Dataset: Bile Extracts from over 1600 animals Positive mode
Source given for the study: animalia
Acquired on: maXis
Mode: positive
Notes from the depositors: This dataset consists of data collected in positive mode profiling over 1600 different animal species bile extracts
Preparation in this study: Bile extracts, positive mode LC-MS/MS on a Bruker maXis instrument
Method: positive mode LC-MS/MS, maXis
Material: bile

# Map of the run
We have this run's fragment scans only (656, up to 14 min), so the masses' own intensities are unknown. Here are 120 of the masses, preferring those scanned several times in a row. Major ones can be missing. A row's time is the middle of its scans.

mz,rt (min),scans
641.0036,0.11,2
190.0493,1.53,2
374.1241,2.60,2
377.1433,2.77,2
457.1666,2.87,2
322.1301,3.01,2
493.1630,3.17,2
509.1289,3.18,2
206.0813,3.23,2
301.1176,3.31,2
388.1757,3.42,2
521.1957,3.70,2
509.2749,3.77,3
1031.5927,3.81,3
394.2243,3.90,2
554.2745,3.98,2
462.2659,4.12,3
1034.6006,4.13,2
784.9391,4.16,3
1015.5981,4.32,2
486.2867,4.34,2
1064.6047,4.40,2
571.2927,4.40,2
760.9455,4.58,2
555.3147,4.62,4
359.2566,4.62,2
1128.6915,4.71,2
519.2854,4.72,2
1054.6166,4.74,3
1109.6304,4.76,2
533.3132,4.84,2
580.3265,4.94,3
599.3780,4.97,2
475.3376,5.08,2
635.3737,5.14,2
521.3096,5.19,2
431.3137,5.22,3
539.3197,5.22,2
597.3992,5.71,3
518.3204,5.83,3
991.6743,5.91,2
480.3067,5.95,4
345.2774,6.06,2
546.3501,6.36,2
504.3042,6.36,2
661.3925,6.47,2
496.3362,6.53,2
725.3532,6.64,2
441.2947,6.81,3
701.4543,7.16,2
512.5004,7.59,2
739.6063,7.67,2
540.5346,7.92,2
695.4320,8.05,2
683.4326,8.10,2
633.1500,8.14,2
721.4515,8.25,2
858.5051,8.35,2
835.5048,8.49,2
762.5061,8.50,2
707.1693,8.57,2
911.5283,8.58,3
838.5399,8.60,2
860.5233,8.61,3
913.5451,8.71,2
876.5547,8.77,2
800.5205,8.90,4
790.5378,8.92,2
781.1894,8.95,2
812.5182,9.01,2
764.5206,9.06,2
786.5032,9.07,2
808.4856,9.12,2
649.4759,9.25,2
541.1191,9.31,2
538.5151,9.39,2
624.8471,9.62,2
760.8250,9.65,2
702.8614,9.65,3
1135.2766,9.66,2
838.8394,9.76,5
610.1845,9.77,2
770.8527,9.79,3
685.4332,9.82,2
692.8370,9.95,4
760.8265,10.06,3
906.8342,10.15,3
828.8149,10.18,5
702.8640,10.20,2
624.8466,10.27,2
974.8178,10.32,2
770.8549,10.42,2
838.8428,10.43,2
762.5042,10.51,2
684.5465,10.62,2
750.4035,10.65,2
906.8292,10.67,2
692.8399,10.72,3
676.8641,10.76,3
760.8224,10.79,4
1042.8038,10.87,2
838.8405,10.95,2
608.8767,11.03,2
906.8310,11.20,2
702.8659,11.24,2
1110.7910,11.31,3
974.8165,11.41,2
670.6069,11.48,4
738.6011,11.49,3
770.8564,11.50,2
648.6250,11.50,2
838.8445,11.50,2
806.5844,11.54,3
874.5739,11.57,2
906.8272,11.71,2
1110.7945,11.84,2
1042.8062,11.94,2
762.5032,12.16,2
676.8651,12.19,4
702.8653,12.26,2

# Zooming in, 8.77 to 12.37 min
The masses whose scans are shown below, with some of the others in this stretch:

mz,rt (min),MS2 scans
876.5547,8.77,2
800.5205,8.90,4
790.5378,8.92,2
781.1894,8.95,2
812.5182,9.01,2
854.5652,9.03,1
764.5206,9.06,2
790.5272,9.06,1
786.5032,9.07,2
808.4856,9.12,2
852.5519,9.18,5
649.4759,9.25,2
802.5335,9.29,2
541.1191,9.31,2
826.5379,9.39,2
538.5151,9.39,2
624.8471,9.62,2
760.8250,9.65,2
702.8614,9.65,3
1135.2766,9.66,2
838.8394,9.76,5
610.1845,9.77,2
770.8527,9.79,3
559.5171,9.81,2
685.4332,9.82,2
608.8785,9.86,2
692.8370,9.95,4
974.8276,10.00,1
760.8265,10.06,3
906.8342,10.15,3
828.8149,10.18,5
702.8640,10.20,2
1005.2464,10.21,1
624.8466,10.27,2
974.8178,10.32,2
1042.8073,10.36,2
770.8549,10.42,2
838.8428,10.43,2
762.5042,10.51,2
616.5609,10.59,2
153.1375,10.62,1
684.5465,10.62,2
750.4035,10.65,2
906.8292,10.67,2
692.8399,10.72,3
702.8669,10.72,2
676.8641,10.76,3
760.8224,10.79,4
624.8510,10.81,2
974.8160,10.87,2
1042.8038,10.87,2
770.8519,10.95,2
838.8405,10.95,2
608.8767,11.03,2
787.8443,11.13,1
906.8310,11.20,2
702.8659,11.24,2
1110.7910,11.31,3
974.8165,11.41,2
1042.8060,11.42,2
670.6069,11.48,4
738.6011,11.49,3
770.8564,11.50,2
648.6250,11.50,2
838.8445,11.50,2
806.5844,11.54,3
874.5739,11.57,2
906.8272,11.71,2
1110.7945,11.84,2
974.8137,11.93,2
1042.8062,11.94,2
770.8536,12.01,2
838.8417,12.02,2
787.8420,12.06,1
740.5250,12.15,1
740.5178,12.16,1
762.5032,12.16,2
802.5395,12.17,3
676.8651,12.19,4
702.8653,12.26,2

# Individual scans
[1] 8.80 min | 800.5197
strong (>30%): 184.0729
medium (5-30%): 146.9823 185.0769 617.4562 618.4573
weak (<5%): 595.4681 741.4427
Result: Composition C44H76NNaO8P+; not identified further. Estimated probability 0.98. Class: Glycerophospholipids.
Peaks:
  146.9823 C2H5NaO4P+
  741.4427 C41H67NaO8P+ loss of C3H9N

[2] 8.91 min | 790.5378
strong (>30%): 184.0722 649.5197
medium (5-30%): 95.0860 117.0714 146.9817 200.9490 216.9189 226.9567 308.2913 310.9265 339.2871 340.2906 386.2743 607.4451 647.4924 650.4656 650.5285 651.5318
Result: Composition C45H77NO8P+; not identified further. Estimated probability 0.99.
Peaks:
  95.0860 C7H11+
  184.0722 C5H15NO4P+
  339.2871 C21H39O3+
  649.5197 C43H69O4+ loss of C2H8NO4P
  650.5285 C39H73NO4P+ loss of C6H4O4

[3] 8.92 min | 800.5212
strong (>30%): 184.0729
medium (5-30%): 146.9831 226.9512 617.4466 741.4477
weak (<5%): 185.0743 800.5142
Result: Likely the lipid PC 38:9 (C46H74NO8P, [M+H]+). Estimated probability 0.86.
Peaks:
  146.9831 C4H4O4P+
  184.0729 C5H15NO4P+
  741.4477 C43H66O8P+ loss of C3H9N
  800.5142 precursor

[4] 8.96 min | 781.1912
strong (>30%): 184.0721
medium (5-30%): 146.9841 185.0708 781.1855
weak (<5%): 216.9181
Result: Likely siloxane background ion. A better scan would help confirm this. Estimated probability 0.93.

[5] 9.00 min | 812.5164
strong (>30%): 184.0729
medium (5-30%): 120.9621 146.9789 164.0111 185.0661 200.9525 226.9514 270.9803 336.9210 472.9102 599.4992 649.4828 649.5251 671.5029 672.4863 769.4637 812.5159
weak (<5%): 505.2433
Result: Best ion formula, uncertain: C47H75NO8P+. A better scan would help confirm this. Estimated probability 0.68.
Peaks:
  164.0111 C4H7NO4P+
  184.0729 C5H15NO4P+
  599.4992 C39H67O4+
  671.5029 C45H67O4+ loss of C2H8NO4P
  812.5159 precursor

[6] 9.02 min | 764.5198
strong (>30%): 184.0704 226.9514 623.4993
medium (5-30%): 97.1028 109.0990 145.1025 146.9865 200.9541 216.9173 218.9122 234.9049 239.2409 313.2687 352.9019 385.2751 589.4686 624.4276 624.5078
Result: Composition C43H75NO8P+; not identified further.

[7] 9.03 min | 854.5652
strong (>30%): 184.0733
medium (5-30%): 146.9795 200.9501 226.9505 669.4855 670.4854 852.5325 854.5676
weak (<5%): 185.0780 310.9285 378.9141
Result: Likely formula C50H80NO8P ([M+H]+, ion C50H81NO8P+). Estimated probability 0.90. Class: Glycerophospholipids.
Peaks:
  184.0733 C5H15NO4P+
  854.5676 precursor

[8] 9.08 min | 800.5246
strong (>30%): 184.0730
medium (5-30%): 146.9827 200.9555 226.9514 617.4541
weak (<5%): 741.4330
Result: Likely the lipid PC 38:9 (C46H74NO8P, [M+H]+). A better scan would help confirm this. Estimated probability 0.80.
Peaks:
  146.9827 C4H4O4P+
  184.0730 C5H15NO4P+

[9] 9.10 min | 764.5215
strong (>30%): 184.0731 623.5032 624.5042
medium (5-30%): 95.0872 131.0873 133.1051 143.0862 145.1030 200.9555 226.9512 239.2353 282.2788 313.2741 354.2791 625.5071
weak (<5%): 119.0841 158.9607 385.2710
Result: Composition C43H75NO8P+; not identified further. Estimated probability 0.97.
Peaks:
  119.0841 C9H11+
  143.0862 C11H11+
  184.0731 C5H15NO4P+
  239.2353 C16H31O+
  282.2788 C18H36NO+
  313.2741 C19H37O3+
  354.2791 C24H36NO+
  623.5032 C41H67O4+ loss of C2H8NO4P

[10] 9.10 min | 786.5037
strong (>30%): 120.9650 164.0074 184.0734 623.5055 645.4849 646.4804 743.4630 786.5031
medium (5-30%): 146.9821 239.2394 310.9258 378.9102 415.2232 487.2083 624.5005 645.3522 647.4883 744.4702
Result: Best ion formula, uncertain: C43H74NNaO8P+. This ion alone may not settle the call. Estimated probability 0.77.
Peaks:
  146.9821 C2H5NaO4P+
  164.0074 C2H8NNaO4P+
  623.5055 C41H67O4+ loss of C2H7NNaO4P
  624.5005 C40H66NO4+ loss of C3H8NaO4P
  645.3522 C34H55NaO8P+ loss of C9H19N
  743.4630 C41H69NaO8P+ loss of C2H5N
  744.4702 C41H70NaO8P+•
  786.5031 precursor

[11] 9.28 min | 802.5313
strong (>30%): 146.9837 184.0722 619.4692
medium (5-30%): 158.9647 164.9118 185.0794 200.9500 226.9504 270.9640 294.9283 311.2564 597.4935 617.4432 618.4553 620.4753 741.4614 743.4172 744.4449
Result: Composition C44H78NNaO8P+; not identified further. Estimated probability 0.93. Class: Glycerophospholipids. A better scan would help confirm this.
Peaks:
  146.9837 C4H4O4P+

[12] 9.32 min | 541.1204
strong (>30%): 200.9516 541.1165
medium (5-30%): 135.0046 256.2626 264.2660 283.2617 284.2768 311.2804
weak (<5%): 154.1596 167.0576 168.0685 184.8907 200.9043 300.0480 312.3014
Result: Likely siloxane background ion. A better scan would help confirm this. Estimated probability 0.85.

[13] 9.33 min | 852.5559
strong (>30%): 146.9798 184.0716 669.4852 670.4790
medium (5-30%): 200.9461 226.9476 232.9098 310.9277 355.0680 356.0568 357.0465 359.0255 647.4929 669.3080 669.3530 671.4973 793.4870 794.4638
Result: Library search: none. No confident formula. Losses from the precursor: C3H9N to 793.4870.

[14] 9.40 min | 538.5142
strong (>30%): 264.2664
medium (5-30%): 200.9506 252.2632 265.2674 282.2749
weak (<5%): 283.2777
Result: Cer 18:1;O2/16:0, C34H67NO3, [M+H]+ (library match). Double-bond positions are not determined.
Peaks:
  264.2664 C18H34N+

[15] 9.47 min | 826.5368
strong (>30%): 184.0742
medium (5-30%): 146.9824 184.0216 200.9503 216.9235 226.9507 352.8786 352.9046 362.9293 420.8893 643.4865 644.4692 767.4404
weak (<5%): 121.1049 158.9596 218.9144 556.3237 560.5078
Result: Likely the lipid PC 40:9;O (C48H78NO9P, [M+H-H2O]+). Estimated probability 0.76.
Peaks:
  644.4692 C42H62NO4+ loss of C6H15O4P

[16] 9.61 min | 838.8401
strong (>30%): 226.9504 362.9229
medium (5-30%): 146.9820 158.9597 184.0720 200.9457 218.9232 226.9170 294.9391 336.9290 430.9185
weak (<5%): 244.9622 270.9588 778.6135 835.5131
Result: Likely salt cluster ion. Estimated probability 0.89.

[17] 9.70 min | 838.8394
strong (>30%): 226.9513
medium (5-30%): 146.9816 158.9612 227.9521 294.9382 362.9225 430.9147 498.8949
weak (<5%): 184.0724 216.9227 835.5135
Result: Likely salt cluster ion. Estimated probability 0.89.

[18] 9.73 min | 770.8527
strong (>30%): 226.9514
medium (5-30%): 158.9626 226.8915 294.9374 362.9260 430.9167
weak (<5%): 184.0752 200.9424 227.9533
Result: Likely salt cluster ion. Estimated probability 0.90.

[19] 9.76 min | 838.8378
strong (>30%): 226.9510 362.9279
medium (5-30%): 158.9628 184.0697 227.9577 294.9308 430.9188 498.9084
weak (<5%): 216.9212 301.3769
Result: Likely salt cluster ion. Estimated probability 0.71.

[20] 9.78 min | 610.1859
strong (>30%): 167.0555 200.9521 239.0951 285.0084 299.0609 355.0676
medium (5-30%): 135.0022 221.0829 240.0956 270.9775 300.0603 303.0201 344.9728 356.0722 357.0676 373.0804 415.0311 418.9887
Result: Likely siloxane background ion. Estimated probability 0.95.

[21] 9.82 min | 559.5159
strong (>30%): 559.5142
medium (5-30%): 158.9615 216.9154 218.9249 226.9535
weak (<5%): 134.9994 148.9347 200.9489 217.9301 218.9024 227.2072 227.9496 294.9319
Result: Likely inorganic or metal-containing ion. Estimated probability 0.80.

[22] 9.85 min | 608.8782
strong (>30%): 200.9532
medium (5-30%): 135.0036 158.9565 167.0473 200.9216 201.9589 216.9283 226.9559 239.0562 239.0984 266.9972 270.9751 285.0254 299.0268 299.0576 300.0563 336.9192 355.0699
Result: Likely inorganic or metal-containing ion. Estimated probability 0.80.

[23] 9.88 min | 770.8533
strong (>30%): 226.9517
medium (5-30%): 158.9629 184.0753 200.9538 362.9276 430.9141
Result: Likely salt cluster ion. Estimated probability 0.90.

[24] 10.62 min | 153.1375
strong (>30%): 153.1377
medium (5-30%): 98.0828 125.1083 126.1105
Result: Composition C9H17N2+; not identified further. Estimated probability 0.99. Class: Azepanes.
Peaks:
  125.1083 C7H13N2+ loss of C2H4
  153.1377 precursor

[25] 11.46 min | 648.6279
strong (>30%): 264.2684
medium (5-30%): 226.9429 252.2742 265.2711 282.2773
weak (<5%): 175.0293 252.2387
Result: Level 3: Cer 18:1;O2/24:1 | C42H81NO3 | [M+H]+.
Peaks:
  264.2684 C18H34N+
  282.2773 C18H36NO+

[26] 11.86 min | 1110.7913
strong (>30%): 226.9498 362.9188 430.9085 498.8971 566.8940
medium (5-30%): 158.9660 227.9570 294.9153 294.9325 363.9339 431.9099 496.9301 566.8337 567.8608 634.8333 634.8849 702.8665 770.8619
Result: Likely salt cluster ion. Estimated probability 0.90.

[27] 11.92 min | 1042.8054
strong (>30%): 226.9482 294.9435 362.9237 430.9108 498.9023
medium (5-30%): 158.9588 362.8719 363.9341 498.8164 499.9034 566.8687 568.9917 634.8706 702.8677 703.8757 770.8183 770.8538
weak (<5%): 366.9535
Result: Likely salt cluster ion. Estimated probability 0.94.

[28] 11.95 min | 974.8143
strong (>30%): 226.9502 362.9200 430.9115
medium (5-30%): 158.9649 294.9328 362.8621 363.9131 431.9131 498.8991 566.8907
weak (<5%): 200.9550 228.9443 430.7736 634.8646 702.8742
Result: Likely salt cluster ion. Estimated probability 0.65.

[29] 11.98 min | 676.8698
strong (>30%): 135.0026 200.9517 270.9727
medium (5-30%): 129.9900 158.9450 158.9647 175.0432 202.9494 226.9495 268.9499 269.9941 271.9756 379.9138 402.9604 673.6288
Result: Likely inorganic or metal-containing ion. Estimated probability 0.80.

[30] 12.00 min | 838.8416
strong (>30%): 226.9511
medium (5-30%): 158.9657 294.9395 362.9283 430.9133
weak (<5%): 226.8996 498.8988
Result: Likely salt cluster ion. Estimated probability 0.89.

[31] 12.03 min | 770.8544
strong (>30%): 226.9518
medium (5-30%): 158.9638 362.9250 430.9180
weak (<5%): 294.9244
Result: Likely salt cluster ion. A better scan would help confirm this. Estimated probability 0.67.

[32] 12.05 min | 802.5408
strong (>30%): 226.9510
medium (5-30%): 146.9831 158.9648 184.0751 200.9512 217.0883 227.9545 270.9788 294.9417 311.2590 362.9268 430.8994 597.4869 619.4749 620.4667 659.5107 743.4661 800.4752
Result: Best ion formula, uncertain: C46H77NO8P+. A better scan would help confirm this. Much of the strong signal is not assigned to this ion.

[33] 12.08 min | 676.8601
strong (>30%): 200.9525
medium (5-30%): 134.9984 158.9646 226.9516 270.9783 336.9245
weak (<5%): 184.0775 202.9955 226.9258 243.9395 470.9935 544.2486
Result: Likely inorganic or metal-containing ion. Estimated probability 0.80.

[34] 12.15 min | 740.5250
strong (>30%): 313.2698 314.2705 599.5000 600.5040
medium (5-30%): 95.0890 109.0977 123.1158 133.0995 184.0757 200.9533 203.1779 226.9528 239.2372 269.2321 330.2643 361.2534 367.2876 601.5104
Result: Composition C41H75NO8P+; not identified further. Estimated probability 0.93. Class: Glycerophospholipids. A better scan would help confirm this.
Peaks:
  123.1158 C9H15+
  184.0757 C12H10NO+
  203.1779 C15H23+
  239.2372 C16H31O+
  330.2643 C18H36NO4+
  361.2534 C26H33O+
  599.5000 C39H67O4+ loss of C2H8NO4P

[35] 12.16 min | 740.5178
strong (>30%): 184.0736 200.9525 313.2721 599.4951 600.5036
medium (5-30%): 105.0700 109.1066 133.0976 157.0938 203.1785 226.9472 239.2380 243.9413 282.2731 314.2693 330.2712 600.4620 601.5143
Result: Composition C41H75NO8P+; not identified further. Estimated probability 1.00. Class: Glycerophospholipids.
Peaks:
  105.0700 C8H9+
  184.0736 C5H15NO4P+
  203.1785 C15H23+
  239.2380 C16H31O+
  313.2721 C19H37O3+
  314.2693 C18H36NO3+
  601.5143 C39H69O4+ loss of C2H6NO4P

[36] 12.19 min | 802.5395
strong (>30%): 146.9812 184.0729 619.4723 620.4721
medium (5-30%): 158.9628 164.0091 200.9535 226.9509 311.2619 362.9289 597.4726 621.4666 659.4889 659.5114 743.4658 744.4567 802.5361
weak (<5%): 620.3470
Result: Likely the lipid PC 38:8 (C46H76NO8P, [M+H]+). Estimated probability 0.71.
Peaks:
  164.0091 C4H7NO4P+
  184.0729 C5H15NO4P+
  743.4658 C43H68O8P+ loss of C3H9N
  744.4567 C42H67NO8P+ loss of C4H10
  802.5361 precursor

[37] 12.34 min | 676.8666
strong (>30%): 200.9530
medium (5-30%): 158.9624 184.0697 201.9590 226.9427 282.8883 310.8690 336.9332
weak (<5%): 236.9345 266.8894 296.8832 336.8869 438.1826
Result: Likely inorganic or metal-containing ion. Estimated probability 0.80.

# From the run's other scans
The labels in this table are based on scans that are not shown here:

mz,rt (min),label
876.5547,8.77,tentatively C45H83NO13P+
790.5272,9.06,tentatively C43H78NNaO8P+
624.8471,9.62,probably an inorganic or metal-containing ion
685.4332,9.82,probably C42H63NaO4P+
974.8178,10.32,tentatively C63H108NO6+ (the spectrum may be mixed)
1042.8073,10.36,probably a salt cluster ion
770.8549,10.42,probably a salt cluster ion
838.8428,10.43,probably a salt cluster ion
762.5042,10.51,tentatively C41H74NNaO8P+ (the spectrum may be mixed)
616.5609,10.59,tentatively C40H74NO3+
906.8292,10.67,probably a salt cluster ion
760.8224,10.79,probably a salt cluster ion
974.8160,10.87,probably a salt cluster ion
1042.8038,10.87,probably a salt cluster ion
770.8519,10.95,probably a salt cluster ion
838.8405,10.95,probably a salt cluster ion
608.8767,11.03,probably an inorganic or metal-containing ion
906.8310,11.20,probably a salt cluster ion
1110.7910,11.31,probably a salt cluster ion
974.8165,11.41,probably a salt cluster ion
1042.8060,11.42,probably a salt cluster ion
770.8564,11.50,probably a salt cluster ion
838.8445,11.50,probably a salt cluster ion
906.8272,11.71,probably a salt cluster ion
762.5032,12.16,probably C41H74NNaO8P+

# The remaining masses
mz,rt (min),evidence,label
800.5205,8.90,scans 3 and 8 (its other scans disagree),"likely PC 38:9, C46H74NO8P [M+H]+"
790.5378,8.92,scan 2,C45H77NO8P+
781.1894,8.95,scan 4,probably a siloxane background ion
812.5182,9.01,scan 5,tentatively C47H75NO8P+
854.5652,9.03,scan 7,probably C50H80NO8P [M+H]+
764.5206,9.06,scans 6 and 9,probably C43H75NO8P+
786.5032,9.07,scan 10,tentatively C43H74NNaO8P+
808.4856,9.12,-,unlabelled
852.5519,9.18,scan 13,unlabelled
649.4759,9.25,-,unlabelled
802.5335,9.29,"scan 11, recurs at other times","probably C44H78NNaO8P+ (perhaps background, or a peak's tail)"
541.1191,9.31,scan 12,probably a siloxane background ion
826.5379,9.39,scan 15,"likely PC 40:9;O, C48H78NO9P [M+H-H2O]+"
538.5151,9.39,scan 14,"putatively Cer 18:1;O2/16:0, C34H67NO3 [M+H]+"
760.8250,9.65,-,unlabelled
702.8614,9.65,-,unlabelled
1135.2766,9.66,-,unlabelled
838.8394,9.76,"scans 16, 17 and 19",probably a salt cluster ion
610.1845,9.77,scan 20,probably a siloxane background ion
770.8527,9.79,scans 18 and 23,probably a salt cluster ion
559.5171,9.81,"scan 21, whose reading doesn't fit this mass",unlabelled
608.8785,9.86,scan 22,probably an inorganic or metal-containing ion
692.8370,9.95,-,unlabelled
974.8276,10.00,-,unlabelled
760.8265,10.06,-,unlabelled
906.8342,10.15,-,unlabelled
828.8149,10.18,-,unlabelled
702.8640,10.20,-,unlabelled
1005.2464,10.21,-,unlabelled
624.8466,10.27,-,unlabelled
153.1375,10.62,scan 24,C9H17N2+
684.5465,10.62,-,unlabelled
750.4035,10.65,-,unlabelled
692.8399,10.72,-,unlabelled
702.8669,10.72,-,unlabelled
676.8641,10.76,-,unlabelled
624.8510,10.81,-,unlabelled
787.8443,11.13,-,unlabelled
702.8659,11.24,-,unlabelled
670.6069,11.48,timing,probably [M+Na]+ of the molecule that gives 648.6250 (Cer 18:1;O2/24:1)
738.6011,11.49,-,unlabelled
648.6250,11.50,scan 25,"Cer 18:1;O2/24:1, C42H81NO3 [M+H]+"
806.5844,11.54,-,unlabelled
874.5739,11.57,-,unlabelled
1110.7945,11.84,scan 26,probably a salt cluster ion
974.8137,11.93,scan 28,probably a salt cluster ion
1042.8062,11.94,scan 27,probably a salt cluster ion
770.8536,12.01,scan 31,probably a salt cluster ion
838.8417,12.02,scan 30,probably a salt cluster ion
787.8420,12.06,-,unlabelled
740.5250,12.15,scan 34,probably C41H75NO8P+
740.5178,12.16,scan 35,C41H75NO8P+
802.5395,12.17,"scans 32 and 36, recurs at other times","likely PC 38:8, C46H76NO8P [M+H]+ (perhaps background, or a peak's tail)"
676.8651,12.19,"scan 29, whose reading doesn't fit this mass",unlabelled
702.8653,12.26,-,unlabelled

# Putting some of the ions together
- At 11.50 min, 2 masses probably come from one molecule, Cer 18:1;O2/24:1 (C42H81NO3): 648.6250 [M+H]+ and 670.6069 [M+Na]+.